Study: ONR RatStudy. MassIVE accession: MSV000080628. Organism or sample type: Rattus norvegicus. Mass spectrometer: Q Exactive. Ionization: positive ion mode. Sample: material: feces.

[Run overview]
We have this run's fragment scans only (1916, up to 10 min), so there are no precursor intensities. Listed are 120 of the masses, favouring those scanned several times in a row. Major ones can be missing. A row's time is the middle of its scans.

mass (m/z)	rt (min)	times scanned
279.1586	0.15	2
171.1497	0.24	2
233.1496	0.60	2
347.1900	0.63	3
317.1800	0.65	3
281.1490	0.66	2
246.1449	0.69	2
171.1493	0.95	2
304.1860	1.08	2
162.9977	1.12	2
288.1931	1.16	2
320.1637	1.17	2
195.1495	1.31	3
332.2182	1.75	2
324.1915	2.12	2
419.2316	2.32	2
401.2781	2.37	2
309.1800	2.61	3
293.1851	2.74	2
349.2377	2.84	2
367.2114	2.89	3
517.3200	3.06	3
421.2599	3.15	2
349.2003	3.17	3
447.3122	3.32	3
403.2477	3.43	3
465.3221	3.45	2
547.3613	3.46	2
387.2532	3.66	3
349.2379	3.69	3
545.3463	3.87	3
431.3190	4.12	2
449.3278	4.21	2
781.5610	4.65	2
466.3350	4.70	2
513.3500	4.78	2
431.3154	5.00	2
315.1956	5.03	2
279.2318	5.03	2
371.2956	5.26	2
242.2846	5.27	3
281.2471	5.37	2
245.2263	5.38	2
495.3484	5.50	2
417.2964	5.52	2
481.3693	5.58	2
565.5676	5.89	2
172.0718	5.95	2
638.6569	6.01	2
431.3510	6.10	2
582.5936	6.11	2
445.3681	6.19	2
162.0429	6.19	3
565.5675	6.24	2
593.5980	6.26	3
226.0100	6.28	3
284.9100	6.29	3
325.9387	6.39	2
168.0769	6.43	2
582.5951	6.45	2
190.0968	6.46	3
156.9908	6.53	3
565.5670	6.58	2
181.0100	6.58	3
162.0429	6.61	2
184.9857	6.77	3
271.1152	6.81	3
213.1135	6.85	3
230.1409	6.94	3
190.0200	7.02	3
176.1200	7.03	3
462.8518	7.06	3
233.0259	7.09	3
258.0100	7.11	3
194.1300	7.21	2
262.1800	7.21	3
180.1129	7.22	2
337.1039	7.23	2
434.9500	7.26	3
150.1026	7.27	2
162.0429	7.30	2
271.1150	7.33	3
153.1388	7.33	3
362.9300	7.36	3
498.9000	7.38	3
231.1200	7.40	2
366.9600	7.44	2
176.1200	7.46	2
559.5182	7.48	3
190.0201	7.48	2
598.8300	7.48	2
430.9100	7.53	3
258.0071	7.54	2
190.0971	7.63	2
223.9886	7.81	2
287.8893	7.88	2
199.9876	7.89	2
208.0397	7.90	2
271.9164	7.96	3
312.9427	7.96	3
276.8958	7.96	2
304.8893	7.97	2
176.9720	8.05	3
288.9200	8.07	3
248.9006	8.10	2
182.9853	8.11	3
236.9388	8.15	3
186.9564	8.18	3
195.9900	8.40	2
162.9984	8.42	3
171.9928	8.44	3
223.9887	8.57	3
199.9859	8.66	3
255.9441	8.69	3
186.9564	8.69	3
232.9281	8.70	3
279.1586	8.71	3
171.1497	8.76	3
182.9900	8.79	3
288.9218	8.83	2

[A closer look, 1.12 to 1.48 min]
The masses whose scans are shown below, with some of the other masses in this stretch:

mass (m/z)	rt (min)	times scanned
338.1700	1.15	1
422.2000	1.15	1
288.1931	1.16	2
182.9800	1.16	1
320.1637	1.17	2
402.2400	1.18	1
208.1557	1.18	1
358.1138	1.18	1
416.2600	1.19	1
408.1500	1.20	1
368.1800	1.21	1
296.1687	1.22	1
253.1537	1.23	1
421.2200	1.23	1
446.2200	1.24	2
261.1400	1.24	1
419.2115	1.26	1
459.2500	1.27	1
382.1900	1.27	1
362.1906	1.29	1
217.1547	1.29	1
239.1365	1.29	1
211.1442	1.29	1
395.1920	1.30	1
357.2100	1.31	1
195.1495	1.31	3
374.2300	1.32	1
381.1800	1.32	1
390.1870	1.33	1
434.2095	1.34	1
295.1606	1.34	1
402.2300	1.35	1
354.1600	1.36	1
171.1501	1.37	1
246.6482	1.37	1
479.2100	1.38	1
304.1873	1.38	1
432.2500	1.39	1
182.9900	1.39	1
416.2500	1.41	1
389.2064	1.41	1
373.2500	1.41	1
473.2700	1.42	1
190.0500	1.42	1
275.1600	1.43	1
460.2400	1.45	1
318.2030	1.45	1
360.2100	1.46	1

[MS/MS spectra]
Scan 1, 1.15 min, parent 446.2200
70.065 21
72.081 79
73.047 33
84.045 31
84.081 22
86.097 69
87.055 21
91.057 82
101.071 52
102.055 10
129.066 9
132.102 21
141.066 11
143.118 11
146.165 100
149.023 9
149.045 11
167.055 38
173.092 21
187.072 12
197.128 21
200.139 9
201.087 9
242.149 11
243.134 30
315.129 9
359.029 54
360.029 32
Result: Low-mass fragments fit 173.092 C7H13N2O3+, 146.165 C7H20N3+, 141.066 C6H9N2O2+, 129.066 C5H9N2O2+, 102.055 C4H8NO2+, 101.071 C4H9N2O+, 87.055 C3H7N2O+, 86.097 C5H12N+, 84.081 C5H10N+, 84.045 C4H6NO+, 72.081 C4H10N+, 70.065 C4H8N+. Often a marker: 86.097 (leucine or isoleucine immonium), 84.081 (lysine or pipecolate immonium), 84.045 (glutamate or glutamine fragment); isomers are possible. No formula scored well. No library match.

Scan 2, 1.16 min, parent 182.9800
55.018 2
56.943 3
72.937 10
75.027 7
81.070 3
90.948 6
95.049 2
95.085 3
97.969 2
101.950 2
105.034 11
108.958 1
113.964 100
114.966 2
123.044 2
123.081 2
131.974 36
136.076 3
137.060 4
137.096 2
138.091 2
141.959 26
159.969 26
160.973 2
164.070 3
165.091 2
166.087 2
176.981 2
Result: Reads as inorganic or metal-containing ion. (p = 0.80)

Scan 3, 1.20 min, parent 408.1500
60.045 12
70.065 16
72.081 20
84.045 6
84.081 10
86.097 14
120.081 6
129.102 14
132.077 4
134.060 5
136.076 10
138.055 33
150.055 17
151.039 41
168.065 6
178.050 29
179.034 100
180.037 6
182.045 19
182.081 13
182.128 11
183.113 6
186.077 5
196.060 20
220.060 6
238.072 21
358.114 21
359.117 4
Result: C16H26NO11+; most likely C16H25NO11 as [M+H]+. No structure assigned. (p = 0.86).
Chance of each structure for C16H25NO11 [M+H]+: COC1(C(=O)O)CC(O)C(NC(C)=O)C(C(OC(C)=O)C(O)COC(C)=O)O1 (in silico) (0.08) | COC1(C(=O)O)CC(OC(C)=O)C(NC(C)=O)C(C(O)C(O)COC(C)=O)O1 (0.04) | not listed (0.88)
Peak assignments: 60.045 C2H6NO+ | 70.065 C4H8N+ | 72.081 C4H10N+ | 84.045 C4H6NO+ | 84.081 C5H10N+ | 86.097 C5H12N+ | 120.081 C8H10N+ | 134.060 C8H8NO+ | 136.076 C8H10NO+ | 138.055 C7H8NO2+ | 150.055 C8H8NO2+ | 151.039 C8H7O3+ | 168.065 C8H10NO3+ | 178.050 C9H8NO3+ | 179.034 C9H7O4+ | 182.045 C8H8NO4+ | 182.081 C9H12NO3+ | 186.077 C8H12NO4+ | 196.060 C9H10NO4+ | 220.060 C11H10NO4+ | 358.114 C15H20NO9+

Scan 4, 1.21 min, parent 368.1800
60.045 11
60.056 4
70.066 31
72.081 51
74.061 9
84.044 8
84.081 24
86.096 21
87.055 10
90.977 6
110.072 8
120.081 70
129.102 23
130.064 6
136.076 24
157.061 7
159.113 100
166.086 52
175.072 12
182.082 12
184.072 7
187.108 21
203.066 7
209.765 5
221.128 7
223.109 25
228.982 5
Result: Tentatively Ser-Val-Tyr, CC(C)C(NC(=O)C(N)CO)C(=O)NC(Cc1ccc(O)cc1)C(=O)O or a related isomer (C17H25N3O6, [M+H]+). (p = 0.52).
Chance of each structure for C17H25N3O6 [M+H]+: Ser-Val-Tyr, CC(C)C(NC(=O)C(N)CO)C(=O)NC(Cc1ccc(O)cc1)C(=O)O (0.28) | Val-Ser-Tyr, CC(C)C(N)C(=O)NC(CO)C(=O)NC(Cc1ccc(O)cc1)C(=O)O (0.05) | not listed (0.67)
Peak assignments: 60.045 C2H6NO+ | 70.066 C4H8N+ | 72.081 C4H10N+ | 74.061 C3H8NO+ | 84.044 C4H6NO+ | 84.081 C5H10N+ | 86.096 C5H12N+ | 87.055 C3H7N2O+ | 110.072 C5H8N3+ | 120.081 C8H10N+ | 129.102 C6H13N2O+ | 136.076 C8H10NO+ | 157.061 C6H9N2O3+ | 159.113 C7H15N2O2+ | 166.086 C9H12NO2+ | 175.072 C6H11N2O4+ | 182.082 C9H12NO3+ | 187.108 C8H15N2O3+ | 203.066 C7H11N2O5+ | 221.128 C12H17N2O2+ | 223.109 C11H15N2O3+

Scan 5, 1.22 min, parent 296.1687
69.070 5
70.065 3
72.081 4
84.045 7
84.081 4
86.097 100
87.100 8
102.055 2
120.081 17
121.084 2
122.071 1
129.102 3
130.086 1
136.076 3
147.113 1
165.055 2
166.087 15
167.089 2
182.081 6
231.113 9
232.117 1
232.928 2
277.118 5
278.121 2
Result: Tentatively H-Leu-Tyr-OH, CC(C)CC(N)C(=O)NC(Cc1ccc(O)cc1)C(=O)O or a related isomer (C15H22N2O4, [M+H]+). What was isolated is the M+1 isotope of that ion. (p = 0.63)

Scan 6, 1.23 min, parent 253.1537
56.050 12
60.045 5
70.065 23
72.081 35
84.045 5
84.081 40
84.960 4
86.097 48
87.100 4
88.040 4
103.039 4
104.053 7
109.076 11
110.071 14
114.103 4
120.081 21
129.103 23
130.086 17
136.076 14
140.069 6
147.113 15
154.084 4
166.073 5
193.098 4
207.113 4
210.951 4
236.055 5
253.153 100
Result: Tentative composition C11H22N2NaO3+. (p = 0.50).
Peak assignments: 56.050 C3H6N+ | 60.045 C2H6NO+ | 70.065 C4H8N+ | 72.081 C4H10N+ | 84.045 C4H6NO+ | 84.081 C5H10N+ | 86.097 C5H12N+ | 88.040 C3H6NO2+ | 103.039 C4H7O3+ | 109.076 C6H9N2+ | 120.081 C8H10N+ | 129.103 C6H13N2O+ | 130.086 C6H12NO2+ | 136.076 C8H10NO+ | 140.069 C5H11NNaO2+ | 147.113 C6H15N2O2+ | 154.084 C6H13NNaO2+ (loss of C5H9NO) | 253.153 C11H22N2NaO3+ (precursor)

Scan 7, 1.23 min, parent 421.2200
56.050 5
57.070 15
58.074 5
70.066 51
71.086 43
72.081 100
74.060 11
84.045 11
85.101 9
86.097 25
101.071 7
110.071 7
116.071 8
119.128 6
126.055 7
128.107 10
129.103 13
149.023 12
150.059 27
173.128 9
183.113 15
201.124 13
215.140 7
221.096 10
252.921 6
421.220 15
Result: Low-mass fragments fit 129.103 C6H13N2O+, 119.128 C4H15N4+, 116.071 C5H10NO2+, 110.071 C5H8N3+, 101.071 C4H9N2O+, 86.097 C5H12N+, 85.101 C6H13+, 84.045 C4H6NO+, 74.060 C3H8NO+, 72.081 C4H10N+, 71.086 C5H11+, 70.066 C4H8N+, 57.070 C4H9+. Often a marker: 86.097 (leucine or isoleucine immonium), 70.066 (proline immonium); isomers are possible. No formula scored well. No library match.

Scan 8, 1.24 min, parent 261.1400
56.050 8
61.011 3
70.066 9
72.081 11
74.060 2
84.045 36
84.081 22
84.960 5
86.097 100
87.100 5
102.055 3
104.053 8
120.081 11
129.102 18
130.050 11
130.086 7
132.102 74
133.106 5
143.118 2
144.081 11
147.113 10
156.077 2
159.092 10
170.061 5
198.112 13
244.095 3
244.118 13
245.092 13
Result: Low-mass fragments fit 86.097 C5H12N+, 84.081 C5H10N+, 84.045 C4H6NO+, 72.081 C4H10N+, 70.066 C4H8N+, 56.050 C3H6N+. Often a marker: 86.097 (leucine or isoleucine immonium), 84.081 (lysine or pipecolate immonium), 84.045 (glutamate or glutamine fragment); isomers are possible. No formula scored well. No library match.

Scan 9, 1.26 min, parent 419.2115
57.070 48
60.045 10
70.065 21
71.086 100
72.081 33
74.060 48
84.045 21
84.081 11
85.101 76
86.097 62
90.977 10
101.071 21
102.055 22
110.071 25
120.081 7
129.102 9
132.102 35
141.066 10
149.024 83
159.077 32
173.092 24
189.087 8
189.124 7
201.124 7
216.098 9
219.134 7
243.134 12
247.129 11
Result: Tentative composition C17H31N4O8+. This scan alone may not settle the call. (p = 0.72).
Peak assignments: 57.070 C4H9+ | 60.045 C2H6NO+ | 70.065 C4H8N+ | 71.086 C5H11+ | 72.081 C4H10N+ | 74.060 C3H8NO+ | 84.045 C4H6NO+ | 84.081 C5H10N+ | 85.101 C6H13+ | 86.097 C5H12N+ | 101.071 C4H9N2O+ | 102.055 C4H8NO2+ | 110.071 C5H8N3+ | 120.081 C8H10N+ | 129.102 C6H13N2O+ | 132.102 C6H14NO2+ | 141.066 C6H9N2O2+ | 149.024 C8H5O3+ | 159.077 C6H11N2O3+ | 173.092 C7H13N2O3+ | 189.087 C7H13N2O4+ | 189.124 C8H17N2O3+ | 201.124 C9H17N2O3+ | 216.098 C8H14N3O4+ | 219.134 C9H19N2O4+ | 243.134 C11H19N2O4+ | 247.129 C10H19N2O5+

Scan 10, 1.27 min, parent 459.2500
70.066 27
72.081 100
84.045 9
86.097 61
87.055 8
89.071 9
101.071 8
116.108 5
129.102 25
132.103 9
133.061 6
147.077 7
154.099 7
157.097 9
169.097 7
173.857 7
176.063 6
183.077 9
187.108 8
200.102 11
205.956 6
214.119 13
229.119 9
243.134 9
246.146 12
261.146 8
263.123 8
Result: Low-mass fragments fit 132.103 C6H14NO2+, 116.108 C6H14NO+, 101.071 C4H9N2O+, 89.071 C3H9N2O+, 87.055 C3H7N2O+, 86.097 C5H12N+, 84.045 C4H6NO+, 72.081 C4H10N+, 70.066 C4H8N+. Often a marker: 86.097 (leucine or isoleucine immonium), 70.066 (proline immonium); isomers are possible. Ranked ion formulas (unconfirmed): C25H35N2O6+, score 0.24. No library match.

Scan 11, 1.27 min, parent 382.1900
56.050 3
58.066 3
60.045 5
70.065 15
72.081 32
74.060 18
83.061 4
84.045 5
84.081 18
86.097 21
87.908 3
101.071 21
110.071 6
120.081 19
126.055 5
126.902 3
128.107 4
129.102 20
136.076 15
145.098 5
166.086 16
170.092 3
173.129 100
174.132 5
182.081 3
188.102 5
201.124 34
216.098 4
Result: Low-mass fragments fit 120.081 C8H10N+, 101.071 C4H9N2O+, 86.097 C5H12N+, 84.081 C5H10N+, 74.060 C3H8NO+, 72.081 C4H10N+, 70.065 C4H8N+, 60.045 C2H6NO+. Often a marker: 120.081 (phenylalanine immonium), 86.097 (leucine or isoleucine immonium), 84.081 (lysine or pipecolate immonium); isomers are possible. No formula scored well. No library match.

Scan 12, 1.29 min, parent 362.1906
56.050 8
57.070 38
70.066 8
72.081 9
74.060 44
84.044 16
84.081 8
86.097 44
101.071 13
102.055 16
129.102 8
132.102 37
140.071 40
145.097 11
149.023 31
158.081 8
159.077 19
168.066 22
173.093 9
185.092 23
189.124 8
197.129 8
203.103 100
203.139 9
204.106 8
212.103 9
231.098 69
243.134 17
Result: C15H28N3O7+; most likely C15H27N3O7 as [M+H]+. No structure assigned. (p = 0.96).
Chance of each structure for C15H27N3O7 [M+H]+: Thr-Glu-Leu, CC(C)CC(NC(=O)C(CCC(=O)O)NC(=O)C(N)C(C)O)C(=O)O (0.25) | Thr-Glu-Ile, CCC(C)C(NC(=O)C(CCC(=O)O)NC(=O)C(N)C(C)O)C(=O)O (0.09) | not listed (0.66)
Peak assignments: 56.050 C3H6N+ | 57.070 C4H9+ | 70.066 C4H8N+ | 72.081 C4H10N+ | 74.060 C3H8NO+ | 84.044 C4H6NO+ | 84.081 C5H10N+ | 86.097 C5H12N+ | 101.071 C4H9N2O+ | 102.055 C4H8NO2+ | 129.102 C6H13N2O+ | 132.102 C6H14NO2+ | 140.071 C7H10NO2+ | 145.097 C6H13N2O2+ | 149.023 C8H5O3+ | 158.081 C7H12NO3+ | 159.077 C6H11N2O3+ | 168.066 C8H10NO3+ | 173.093 C7H13N2O3+ | 185.092 C8H13N2O3+ | 189.124 C8H17N2O3+ | 197.129 C10H17N2O2+ | 203.103 C8H15N2O4+ | 203.139 C9H19N2O3+ | 212.103 C9H14N3O3+ | 231.098 C9H15N2O5+ | 243.134 C11H19N2O4+

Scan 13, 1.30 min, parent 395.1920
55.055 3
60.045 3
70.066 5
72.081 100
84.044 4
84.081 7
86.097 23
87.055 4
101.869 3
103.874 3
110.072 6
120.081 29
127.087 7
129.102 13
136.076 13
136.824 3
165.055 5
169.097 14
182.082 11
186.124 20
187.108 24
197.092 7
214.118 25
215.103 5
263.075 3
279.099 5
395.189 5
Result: Tentatively Asn-Val-Tyr, CC(C)C(NC(=O)C(N)CC(N)=O)C(=O)NC(Cc1ccc(O)cc1)C(=O)O or a related isomer (C18H26N4O6, [M+H]+). (p = 0.51).
Peak assignments: 70.066 C4H8N+ | 72.081 C4H10N+ | 84.081 C5H10N+ | 86.097 C5H12N+ | 110.072 C5H8N3+ | 120.081 C8H10N+ | 127.087 C6H11N2O+ | 129.102 C6H13N2O+ | 136.076 C8H10NO+ | 165.055 C9H9O3+ | 169.097 C8H13N2O2+ | 182.082 C9H12NO3+ | 186.124 C8H16N3O2+ | 187.108 C8H15N2O3+ | 197.092 C9H13N2O3+ | 214.118 C9H16N3O3+ | 215.103 C9H15N2O4+ | 279.099 C13H15N2O5+ | 395.189 C18H27N4O6+ (precursor)

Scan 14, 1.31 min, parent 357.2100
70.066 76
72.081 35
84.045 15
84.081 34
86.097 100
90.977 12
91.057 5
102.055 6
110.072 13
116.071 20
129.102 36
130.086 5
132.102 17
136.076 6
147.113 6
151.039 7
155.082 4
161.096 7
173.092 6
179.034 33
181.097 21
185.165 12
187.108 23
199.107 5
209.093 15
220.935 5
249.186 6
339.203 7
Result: Low-mass fragments fit 173.092 C7H13N2O3+, 147.113 C6H15N2O2+, 136.076 C8H10NO+, 116.071 C5H10NO2+, 102.055 C4H8NO2+, 86.097 C5H12N+, 84.081 C5H10N+, 84.045 C4H6NO+, 72.081 C4H10N+, 70.066 C4H8N+. Often a marker: 86.097 (leucine or isoleucine immonium), 84.081 (lysine or pipecolate immonium), 70.066 (proline immonium); isomers are possible. No formula scored well. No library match.

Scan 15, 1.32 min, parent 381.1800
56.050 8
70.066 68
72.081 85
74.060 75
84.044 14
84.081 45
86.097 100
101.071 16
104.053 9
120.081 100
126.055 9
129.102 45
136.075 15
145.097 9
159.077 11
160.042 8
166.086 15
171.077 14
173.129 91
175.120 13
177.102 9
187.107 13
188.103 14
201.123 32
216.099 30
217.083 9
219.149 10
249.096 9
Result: Low-mass fragments fit 159.077 C6H11N2O3+, 145.097 C6H13N2O2+, 120.081 C8H10N+, 101.071 C4H9N2O+, 86.097 C5H12N+, 84.081 C5H10N+, 84.044 C4H6NO+, 74.060 C3H8NO+, 72.081 C4H10N+, 70.066 C4H8N+, 56.050 C3H6N+. Often a marker: 120.081 (phenylalanine immonium), 86.097 (leucine or isoleucine immonium), 84.081 (lysine or pipecolate immonium); isomers are possible. Ranked ion formulas (unconfirmed): C22H25N2O4+, score 0.26. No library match.

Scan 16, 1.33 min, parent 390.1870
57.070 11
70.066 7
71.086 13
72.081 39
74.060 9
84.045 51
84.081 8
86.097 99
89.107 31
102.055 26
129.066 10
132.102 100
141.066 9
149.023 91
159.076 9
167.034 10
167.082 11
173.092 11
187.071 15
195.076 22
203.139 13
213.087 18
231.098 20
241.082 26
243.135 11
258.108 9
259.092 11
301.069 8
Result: Tentatively Glu-Glu-Leu, CC(C)CC(NC(=O)C(CCC(=O)O)NC(=O)C(N)CCC(=O)O)C(=O)O or a related isomer (C16H27N3O8, [M+H]+). (p = 0.51).
Chance of each structure for C16H27N3O8 [M+H]+: Glu-Glu-Leu, CC(C)CC(NC(=O)C(CCC(=O)O)NC(=O)C(N)CCC(=O)O)C(=O)O (0.34) | Glu-Glu-Ile, CCC(C)C(NC(=O)C(CCC(=O)O)NC(=O)C(N)CCC(=O)O)C(=O)O (0.10) | not listed (0.56)
Peak assignments: 57.070 C4H9+ | 70.066 C4H8N+ | 71.086 C5H11+ | 72.081 C4H10N+ | 74.060 C3H8NO+ | 84.045 C4H6NO+ | 84.081 C5H10N+ | 86.097 C5H12N+ | 89.107 C4H13N2+ | 102.055 C4H8NO2+ | 129.066 C5H9N2O2+ | 132.102 C6H14NO2+ | 141.066 C6H9N2O2+ | 149.023 C8H5O3+ | 159.076 C6H11N2O3+ | 167.034 C8H7O4+ | 167.082 C8H11N2O2+ | 173.092 C7H13N2O3+ | 187.071 C7H11N2O4+ | 195.076 C9H11N2O3+ | 203.139 C9H19N2O3+ | 213.087 C9H13N2O4+ | 231.098 C9H15N2O5+ | 241.082 C10H13N2O5+ | 243.135 C11H19N2O4+ | 258.108 C10H16N3O5+ | 259.092 C10H15N2O6+

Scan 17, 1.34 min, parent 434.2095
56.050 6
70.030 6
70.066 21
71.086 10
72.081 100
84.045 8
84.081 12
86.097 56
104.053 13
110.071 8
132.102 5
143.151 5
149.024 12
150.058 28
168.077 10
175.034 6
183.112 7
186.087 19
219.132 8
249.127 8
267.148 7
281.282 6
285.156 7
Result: Low-mass fragments fit 168.077 C7H10N3O2+, 110.071 C5H8N3+, 86.097 C5H12N+, 84.081 C5H10N+, 84.045 C4H6NO+, 72.081 C4H10N+, 71.086 C5H11+, 70.066 C4H8N+, 70.030 C3H4NO+, 56.050 C3H6N+. Often a marker: 86.097 (leucine or isoleucine immonium), 70.066 (proline immonium); isomers are possible. No formula scored well. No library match.

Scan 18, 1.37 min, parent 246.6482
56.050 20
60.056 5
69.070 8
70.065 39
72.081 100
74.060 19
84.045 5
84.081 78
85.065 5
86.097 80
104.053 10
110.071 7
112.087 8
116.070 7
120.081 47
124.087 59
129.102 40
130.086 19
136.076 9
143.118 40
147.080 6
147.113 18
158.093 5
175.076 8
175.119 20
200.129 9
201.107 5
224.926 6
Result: No formula scored well. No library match.

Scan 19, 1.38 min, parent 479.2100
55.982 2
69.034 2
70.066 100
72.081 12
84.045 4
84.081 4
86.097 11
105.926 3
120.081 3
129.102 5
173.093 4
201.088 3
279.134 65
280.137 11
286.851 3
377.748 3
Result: Low-mass fragments fit 86.097 C5H12N+, 72.081 C4H10N+, 70.066 C4H8N+. Often a marker: 70.066 (proline immonium); isomers are possible. No formula scored well. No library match.

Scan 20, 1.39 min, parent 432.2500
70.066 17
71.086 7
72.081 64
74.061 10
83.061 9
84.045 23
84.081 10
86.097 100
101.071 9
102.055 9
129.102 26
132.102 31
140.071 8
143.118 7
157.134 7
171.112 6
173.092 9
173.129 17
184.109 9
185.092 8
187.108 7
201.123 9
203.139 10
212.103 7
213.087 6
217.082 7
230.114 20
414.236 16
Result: Ranked ion formulas (unconfirmed): C23H34N3O5+, score 0.65. If right, neutral C23H33N3O5, [M+H]+. If C23H34N3O5+: assigned product ions: 230.114 C9H16N3O4+, 217.082 C8H13N2O5+, 213.087 C9H13N2O4+, 212.103 C9H14N3O3+, 203.139 C9H19N2O3+, 201.123 C9H17N2O3+, 187.108 C8H15N2O3+, 185.092 C8H13N2O3+, 184.109 C8H14N3O2+, 173.129 C8H17N2O2+, 173.092 C7H13N2O3+, 171.112 C8H15N2O2+, 157.134 C8H17N2O+, 143.118 C7H15N2O+, 140.071 C7H10NO2+, 132.102 C6H14NO2+, 129.102 C6H13N2O+, 102.055 C4H8NO2+, 101.071 C4H9N2O+, 86.097 C5H12N+, 84.081 C5H10N+, 84.045 C4H6NO+, 83.061 C4H7N2+, 74.061 C3H8NO+, 72.081 C4H10N+, 71.086 C5H11+, 70.066 C4H8N+. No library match.

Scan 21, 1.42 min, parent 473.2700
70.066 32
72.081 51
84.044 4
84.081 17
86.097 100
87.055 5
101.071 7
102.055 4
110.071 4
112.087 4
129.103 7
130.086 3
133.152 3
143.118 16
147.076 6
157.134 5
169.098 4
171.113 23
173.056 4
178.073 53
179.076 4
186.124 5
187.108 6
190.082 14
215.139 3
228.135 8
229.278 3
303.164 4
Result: Tentative composition C20H37N6O7+. (p = 0.66).
Peak assignments: 70.066 C4H8N+ | 72.081 C4H10N+ | 84.044 C4H6NO+ | 84.081 C5H10N+ | 86.097 C5H12N+ | 87.055 C3H7N2O+ | 101.071 C4H9N2O+ | 112.087 C5H10N3+ | 129.103 C6H13N2O+ | 143.118 C7H15N2O+ | 147.076 C5H11N2O3+ | 157.134 C8H17N2O+ | 171.113 C8H15N2O2+ | 173.056 C6H9N2O4+ | 178.073 C7H8N5O+ | 186.124 C8H16N3O2+ | 187.108 C8H15N2O3+ | 190.082 C6H12N3O4+ | 228.135 C10H18N3O3+

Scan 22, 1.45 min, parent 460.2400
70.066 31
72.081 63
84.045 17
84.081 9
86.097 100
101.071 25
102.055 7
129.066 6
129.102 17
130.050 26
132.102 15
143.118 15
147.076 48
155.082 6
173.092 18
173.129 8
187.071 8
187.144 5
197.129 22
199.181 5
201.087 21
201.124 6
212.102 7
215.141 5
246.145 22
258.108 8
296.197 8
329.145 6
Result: C19H34N5O8+; most likely C19H33N5O8 as [M+H]+. No structure assigned. (p = 0.88).
Peak assignments: 70.066 C4H8N+ | 72.081 C4H10N+ | 84.045 C4H6NO+ | 84.081 C5H10N+ | 86.097 C5H12N+ | 101.071 C4H9N2O+ | 102.055 C4H8NO2+ | 129.066 C5H9N2O2+ | 129.102 C6H13N2O+ | 130.050 C5H8NO3+ | 132.102 C6H14NO2+ | 143.118 C7H15N2O+ | 147.076 C5H11N2O3+ | 155.082 C7H11N2O2+ | 173.092 C7H13N2O3+ | 173.129 C8H17N2O2+ | 187.071 C7H11N2O4+ | 187.144 C9H19N2O2+ | 197.129 C10H17N2O2+ | 199.181 C11H23N2O+ | 201.087 C8H13N2O4+ | 201.124 C9H17N2O3+ | 212.102 C9H14N3O3+ | 246.145 C10H20N3O4+ | 258.108 C10H16N3O5+ | 296.197 C15H26N3O3+ | 329.145 C13H21N4O6+

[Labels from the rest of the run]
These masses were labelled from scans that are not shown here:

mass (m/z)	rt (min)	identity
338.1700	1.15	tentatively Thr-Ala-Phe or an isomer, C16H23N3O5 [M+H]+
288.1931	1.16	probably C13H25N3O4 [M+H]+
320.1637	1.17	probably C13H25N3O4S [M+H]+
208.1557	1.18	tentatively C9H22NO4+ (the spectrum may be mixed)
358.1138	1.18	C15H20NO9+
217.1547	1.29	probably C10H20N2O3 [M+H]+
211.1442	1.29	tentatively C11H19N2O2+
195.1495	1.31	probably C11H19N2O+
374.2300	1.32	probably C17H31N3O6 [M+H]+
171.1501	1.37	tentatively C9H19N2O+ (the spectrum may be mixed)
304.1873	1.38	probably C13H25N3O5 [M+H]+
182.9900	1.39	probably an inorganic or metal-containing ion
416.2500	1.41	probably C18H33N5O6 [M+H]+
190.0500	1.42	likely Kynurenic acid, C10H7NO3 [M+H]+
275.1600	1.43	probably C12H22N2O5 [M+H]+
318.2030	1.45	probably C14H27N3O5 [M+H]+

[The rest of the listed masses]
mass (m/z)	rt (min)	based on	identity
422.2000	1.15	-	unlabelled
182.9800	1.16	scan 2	probably an inorganic or metal-containing ion
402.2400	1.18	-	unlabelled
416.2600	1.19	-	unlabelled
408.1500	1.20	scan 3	probably C16H25NO11 [M+H]+
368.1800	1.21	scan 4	tentatively Ser-Val-Tyr or an isomer, C17H25N3O6 [M+H]+
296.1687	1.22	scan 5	perhaps an isotope peak of C15H23N2O4+
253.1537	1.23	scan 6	tentatively C11H22N2NaO3+
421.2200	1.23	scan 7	unlabelled
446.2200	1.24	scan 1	unlabelled
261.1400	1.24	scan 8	unlabelled
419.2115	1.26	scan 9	tentatively C17H31N4O8+
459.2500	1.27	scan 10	unlabelled
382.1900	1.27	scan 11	unlabelled
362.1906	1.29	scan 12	probably C15H27N3O7 [M+H]+
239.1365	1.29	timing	probably [M+Na]+ of the molecule that gives 217.1547 (C10H20N2O3)
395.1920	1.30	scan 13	tentatively Asn-Val-Tyr or an isomer, C18H26N4O6 [M+H]+
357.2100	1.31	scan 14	unlabelled
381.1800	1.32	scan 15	unlabelled
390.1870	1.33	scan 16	tentatively Glu-Glu-Leu or an isomer, C16H27N3O8 [M+H]+
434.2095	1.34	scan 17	unlabelled
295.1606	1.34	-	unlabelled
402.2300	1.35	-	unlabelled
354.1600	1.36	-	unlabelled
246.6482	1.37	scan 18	unlabelled
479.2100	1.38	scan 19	unlabelled
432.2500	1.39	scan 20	unlabelled
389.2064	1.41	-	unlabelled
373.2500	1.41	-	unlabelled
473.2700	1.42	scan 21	tentatively C20H37N6O7+
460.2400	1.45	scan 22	probably C19H33N5O8 [M+H]+
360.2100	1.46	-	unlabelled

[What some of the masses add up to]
- At 1.29 min, 2 masses probably come from one molecule, C10H20N2O3: 217.1547 [M+H]+ and 239.1365 [M+Na]+.